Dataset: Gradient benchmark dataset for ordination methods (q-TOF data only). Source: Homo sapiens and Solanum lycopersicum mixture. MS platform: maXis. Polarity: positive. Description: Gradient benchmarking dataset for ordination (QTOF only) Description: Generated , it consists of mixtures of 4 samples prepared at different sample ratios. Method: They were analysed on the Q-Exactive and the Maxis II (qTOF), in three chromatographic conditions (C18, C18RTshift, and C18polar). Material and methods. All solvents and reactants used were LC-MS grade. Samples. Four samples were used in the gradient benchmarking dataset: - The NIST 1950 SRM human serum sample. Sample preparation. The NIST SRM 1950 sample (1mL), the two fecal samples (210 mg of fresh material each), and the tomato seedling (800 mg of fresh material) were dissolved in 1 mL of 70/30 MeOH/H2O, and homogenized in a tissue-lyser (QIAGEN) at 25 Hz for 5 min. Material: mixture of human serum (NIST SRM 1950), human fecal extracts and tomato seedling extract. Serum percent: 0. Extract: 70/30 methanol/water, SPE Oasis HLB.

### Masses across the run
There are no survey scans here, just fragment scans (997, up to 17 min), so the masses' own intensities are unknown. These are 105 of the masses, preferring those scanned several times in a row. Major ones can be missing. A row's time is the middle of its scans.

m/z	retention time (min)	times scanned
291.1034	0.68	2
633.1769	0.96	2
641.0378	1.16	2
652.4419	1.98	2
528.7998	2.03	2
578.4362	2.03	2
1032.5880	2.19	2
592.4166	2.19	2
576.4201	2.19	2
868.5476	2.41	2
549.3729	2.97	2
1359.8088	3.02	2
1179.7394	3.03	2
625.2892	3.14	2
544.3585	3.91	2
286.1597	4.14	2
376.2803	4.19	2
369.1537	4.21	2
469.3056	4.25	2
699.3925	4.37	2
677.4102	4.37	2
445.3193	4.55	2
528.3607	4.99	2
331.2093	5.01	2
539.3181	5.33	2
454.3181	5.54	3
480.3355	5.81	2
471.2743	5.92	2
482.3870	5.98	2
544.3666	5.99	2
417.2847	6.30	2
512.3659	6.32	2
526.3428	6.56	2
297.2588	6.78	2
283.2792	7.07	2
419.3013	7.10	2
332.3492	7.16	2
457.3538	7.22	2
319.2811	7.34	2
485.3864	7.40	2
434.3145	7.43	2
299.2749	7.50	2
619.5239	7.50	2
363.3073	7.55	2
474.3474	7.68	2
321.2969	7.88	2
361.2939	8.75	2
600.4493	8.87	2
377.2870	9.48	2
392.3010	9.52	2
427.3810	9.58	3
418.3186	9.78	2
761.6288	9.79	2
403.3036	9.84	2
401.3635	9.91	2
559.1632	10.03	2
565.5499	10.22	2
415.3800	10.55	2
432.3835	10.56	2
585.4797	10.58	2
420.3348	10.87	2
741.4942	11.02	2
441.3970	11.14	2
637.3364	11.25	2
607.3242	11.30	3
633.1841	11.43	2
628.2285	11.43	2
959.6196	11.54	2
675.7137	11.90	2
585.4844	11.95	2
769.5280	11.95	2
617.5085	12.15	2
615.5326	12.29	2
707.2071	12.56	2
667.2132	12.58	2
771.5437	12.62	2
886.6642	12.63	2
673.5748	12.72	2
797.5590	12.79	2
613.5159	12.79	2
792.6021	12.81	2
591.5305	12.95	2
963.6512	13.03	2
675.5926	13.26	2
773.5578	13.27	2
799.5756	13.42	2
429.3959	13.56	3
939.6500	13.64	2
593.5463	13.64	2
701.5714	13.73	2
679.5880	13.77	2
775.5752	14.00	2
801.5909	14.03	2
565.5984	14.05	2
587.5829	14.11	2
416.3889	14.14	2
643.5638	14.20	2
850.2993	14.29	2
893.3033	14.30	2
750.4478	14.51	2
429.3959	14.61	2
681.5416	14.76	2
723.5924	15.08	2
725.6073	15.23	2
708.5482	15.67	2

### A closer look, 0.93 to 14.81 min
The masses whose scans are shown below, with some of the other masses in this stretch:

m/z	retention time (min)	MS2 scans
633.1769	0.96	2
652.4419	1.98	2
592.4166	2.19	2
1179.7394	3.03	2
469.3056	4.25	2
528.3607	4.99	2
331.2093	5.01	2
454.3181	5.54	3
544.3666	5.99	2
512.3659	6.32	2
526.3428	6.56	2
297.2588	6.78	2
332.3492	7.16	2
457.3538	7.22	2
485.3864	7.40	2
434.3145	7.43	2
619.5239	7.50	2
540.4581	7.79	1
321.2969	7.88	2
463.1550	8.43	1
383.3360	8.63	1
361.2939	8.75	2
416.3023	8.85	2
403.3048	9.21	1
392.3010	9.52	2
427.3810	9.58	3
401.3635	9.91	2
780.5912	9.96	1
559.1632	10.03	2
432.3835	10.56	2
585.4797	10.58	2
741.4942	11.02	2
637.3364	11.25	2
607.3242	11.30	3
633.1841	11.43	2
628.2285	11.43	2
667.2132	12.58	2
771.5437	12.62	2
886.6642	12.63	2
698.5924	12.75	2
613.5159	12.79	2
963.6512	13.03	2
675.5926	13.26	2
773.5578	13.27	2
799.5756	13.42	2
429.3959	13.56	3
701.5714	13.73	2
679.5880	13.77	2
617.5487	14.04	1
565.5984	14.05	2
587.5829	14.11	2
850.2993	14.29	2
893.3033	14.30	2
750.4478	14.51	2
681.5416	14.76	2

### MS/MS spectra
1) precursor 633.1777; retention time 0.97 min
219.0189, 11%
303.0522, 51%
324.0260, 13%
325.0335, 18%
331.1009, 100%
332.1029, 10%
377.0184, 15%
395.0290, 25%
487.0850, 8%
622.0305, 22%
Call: Ion formula probably C28H34NaO15+. This scan alone may not settle the call. Confidence 0.64.
Peaks:
487.0850 C21H20NaO12+ (loss of C7H14O3)
Structure candidates for C28H34O15 [M+Na]+, most likely first:
Hesperidin, COc1ccc(C2CC(=O)c3c(O)cc(OC4OC(COC5OC(C)C(O)C(O)C5O)C(O)C(O)C4O)cc3O2)cc1O, p=13%
other, p=87%

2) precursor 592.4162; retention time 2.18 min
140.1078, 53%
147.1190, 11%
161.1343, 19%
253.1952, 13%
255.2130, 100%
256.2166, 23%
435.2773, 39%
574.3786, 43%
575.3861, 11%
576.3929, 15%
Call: Ion formula probably C34H58NO7+. The call may need more than this one scan. Confidence 0.51.
Peaks:
140.1078 C8H14NO+
253.1952 C19H25+
255.2130 C19H27+
435.2773 C25H39O6+ (loss of C9H19NO)
576.3929 C33H54NO7+ (loss of CH4)

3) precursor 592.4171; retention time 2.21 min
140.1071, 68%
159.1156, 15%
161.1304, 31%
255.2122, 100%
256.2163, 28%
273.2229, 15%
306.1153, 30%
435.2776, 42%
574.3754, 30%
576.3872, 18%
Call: Ion formula probably C34H58NO7+. The call may need more than this one scan. Confidence 0.61.
Peaks:
140.1071 C8H14NO+
159.1156 C12H15+
161.1304 C12H17+
255.2122 C19H27+
273.2229 C19H29O+
435.2776 C25H39O6+ (loss of C9H19NO)
576.3872 C33H54NO7+ (loss of CH4)
Structure candidates for C34H57NO7 [M+H]+, most likely first:
CC1CCC2(OC3CC4C5CCC6CC(OC7OC(CO)C(O)C(O)C7O)CCC6(C)C5CCC4(C)C3C2C)N(C)C1 (in silico), p=10%
other, p=90%

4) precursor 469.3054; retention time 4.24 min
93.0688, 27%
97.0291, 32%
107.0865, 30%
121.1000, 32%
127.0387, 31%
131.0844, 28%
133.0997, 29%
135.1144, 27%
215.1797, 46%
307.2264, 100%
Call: Ion formula probably C28H41N2O4+. Confidence 0.56.
Peaks:
93.0688 C7H9+
97.0291 C5H5O2+
107.0865 C8H11+
121.1000 C9H13+
127.0387 C6H7O3+
131.0844 C10H11+
133.0997 C10H13+
135.1144 C5H15N2O2+
215.1797 C16H23+
307.2264 C19H31O3+ (loss of C9H10N2O)

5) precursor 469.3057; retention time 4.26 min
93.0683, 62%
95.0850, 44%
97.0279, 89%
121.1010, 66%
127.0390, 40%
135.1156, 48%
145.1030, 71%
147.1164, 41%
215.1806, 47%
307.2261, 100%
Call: Ion formula probably C28H41N2O4+. Confidence 0.56.
Peaks:
93.0683 C7H9+
95.0850 C7H11+
97.0279 C5H5O2+
121.1010 C9H13+
127.0390 C6H7O3+
135.1156 C10H15+
147.1164 C11H15+
215.1806 C16H23+
307.2261 C19H31O3+ (loss of C9H10N2O)

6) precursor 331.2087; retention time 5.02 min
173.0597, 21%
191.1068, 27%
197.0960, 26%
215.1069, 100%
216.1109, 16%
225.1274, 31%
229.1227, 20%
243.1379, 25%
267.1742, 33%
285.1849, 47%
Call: Ion formula probably C17H31O6+. The call may need more than this one scan. Much of the strong signal is not assigned to this ion.

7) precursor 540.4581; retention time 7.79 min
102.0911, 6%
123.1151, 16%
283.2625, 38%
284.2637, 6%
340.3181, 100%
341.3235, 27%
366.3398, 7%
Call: Ion formula probably C32H62NO5+. Confidence 0.51.
Peaks:
123.1151 C9H15+
283.2625 C18H35O2+
340.3181 C21H42NO2+
366.3398 C23H44NO2+ (loss of C9H18O3)

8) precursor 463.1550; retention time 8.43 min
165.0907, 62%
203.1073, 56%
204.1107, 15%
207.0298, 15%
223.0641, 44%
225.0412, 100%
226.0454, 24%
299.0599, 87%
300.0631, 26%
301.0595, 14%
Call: Reads as siloxane background ion. Confidence 0.95.

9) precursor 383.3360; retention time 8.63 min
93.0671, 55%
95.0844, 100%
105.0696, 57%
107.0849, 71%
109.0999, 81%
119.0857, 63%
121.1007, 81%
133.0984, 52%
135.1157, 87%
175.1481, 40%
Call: Ion formula probably C27H43O+. Confidence 0.67.
Peaks:
95.0844 C7H11+
105.0696 C8H9+
107.0849 C8H11+
109.0999 C8H13+
119.0857 C9H11+
121.1007 C9H13+
135.1157 C10H15+
175.1481 C13H19+

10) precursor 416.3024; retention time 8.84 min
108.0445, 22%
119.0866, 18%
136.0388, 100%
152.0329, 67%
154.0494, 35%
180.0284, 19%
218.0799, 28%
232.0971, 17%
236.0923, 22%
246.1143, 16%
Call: Ion formula probably C22H42NO6+. The call may need more than this one scan. Confidence 0.59.
Peaks:
119.0866 C9H11+
152.0329 C7H6NO3+
154.0494 C7H8NO3+

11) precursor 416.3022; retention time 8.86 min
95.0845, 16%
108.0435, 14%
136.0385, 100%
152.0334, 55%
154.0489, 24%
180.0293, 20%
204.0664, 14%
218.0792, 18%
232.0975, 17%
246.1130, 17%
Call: Ion formula probably C22H42NO6+. The call may need more than this one scan. Confidence 0.55.
Peaks:
95.0845 C7H11+
152.0334 C7H6NO3+
154.0489 C7H8NO3+

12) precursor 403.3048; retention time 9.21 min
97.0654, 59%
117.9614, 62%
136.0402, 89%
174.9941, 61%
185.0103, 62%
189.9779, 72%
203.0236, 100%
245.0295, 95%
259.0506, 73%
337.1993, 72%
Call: Ion formula probably C22H43O6+. This scan alone may not settle the call.

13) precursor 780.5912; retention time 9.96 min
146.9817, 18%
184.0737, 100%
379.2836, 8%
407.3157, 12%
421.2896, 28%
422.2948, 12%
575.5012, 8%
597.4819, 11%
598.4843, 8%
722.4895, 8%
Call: C45H83NO7P+; most likely C45H82NO7P as [M+H]+. No structure assigned. Confidence 0.74.
Peaks:
379.2836 C23H39O4+
407.3157 C25H43O4+

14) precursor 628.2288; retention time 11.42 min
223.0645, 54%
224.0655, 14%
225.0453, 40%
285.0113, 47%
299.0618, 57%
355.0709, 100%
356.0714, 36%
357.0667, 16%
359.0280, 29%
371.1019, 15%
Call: Reads as siloxane background ion. Confidence 0.95.

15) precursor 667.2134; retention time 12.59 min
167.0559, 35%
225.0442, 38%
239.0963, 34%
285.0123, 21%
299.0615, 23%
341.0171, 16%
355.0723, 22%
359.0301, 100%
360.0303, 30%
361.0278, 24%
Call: Reads as siloxane background ion. Confidence 0.95.

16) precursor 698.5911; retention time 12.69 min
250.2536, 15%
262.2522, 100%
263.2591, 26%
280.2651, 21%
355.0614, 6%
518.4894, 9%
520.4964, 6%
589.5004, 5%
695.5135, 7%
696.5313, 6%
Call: Ion formula probably C41H80NO7+. Confidence 0.72.
Peaks:
250.2536 C17H32N+
262.2522 C18H32N+
280.2651 C18H34NO+
518.4894 C34H64NO2+ (loss of C7H16O5)
589.5004 C34H69O7+ (loss of C7H11N)

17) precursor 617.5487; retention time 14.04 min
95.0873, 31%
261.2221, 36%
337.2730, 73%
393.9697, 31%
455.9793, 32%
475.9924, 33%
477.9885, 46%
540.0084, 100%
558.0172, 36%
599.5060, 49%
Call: Ion formula probably C40H73O4+. Much of the strong signal is not assigned to this ion.

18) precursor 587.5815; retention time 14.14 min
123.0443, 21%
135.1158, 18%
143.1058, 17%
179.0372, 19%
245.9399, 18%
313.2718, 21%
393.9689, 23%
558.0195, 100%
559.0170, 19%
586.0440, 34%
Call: The ion is C37H76N2NaO+. This ion alone may not settle the call.

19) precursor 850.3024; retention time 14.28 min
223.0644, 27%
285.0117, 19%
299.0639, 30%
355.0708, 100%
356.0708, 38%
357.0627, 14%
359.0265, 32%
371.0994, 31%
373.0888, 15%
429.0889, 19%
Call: Reads as siloxane background ion. This scan alone may not settle the call. Confidence 0.93.

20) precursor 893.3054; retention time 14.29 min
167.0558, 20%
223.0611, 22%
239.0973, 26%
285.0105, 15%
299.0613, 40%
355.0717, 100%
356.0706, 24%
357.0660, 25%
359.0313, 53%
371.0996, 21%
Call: Reads as siloxane background ion. Confidence 0.95.

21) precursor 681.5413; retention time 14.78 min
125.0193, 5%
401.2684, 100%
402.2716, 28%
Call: Ion formula probably C44H73O5+. This scan alone may not settle the call. Confidence 0.79.
Peaks:
401.2684 C25H37O4+

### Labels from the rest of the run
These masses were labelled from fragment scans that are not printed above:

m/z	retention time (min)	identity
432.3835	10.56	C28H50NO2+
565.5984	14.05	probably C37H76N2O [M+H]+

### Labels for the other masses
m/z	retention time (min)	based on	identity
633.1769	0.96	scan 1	tentatively C28H34NaO15+
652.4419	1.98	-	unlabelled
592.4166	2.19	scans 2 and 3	tentatively C34H58NO7+
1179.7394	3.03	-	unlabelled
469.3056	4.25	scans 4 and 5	tentatively C28H41N2O4+
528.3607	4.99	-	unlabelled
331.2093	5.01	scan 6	tentatively C17H31O6+ (the spectrum may be mixed)
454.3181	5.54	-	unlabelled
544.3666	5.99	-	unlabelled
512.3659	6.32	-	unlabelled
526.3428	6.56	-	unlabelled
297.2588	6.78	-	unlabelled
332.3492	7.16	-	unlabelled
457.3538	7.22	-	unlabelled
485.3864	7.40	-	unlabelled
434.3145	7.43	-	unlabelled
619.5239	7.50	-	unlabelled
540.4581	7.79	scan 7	tentatively C32H62NO5+
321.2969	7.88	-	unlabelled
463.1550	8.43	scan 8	probably a siloxane background ion
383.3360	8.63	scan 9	tentatively C27H43O+
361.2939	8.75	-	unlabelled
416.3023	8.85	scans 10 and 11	tentatively C22H42NO6+
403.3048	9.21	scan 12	tentatively C22H43O6+
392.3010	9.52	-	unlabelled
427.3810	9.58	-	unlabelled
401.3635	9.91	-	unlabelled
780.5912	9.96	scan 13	probably C45H82NO7P [M+H]+
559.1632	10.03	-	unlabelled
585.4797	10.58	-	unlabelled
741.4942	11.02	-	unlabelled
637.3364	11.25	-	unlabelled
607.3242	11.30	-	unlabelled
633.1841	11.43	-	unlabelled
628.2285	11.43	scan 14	probably a siloxane background ion
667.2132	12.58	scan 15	probably a siloxane background ion
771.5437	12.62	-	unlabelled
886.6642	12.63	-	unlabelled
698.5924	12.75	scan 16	tentatively C41H80NO7+
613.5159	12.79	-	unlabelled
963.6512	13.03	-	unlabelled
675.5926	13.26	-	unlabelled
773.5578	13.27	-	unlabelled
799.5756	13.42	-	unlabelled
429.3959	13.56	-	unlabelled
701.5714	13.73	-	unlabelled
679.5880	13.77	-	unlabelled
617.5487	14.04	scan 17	tentatively C40H73O4+ (the spectrum may be mixed)
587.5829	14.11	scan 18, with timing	probably [M+Na]+ of the molecule that gives 565.5984 (C37H76N2O)
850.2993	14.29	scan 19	probably a siloxane background ion
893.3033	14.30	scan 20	probably a siloxane background ion
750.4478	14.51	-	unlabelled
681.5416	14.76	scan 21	tentatively C44H73O5+

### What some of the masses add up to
- At 14.05 min, 2 masses probably come from one molecule, C37H76N2O: 565.5984 [M+H]+ and 587.5829 [M+Na]+.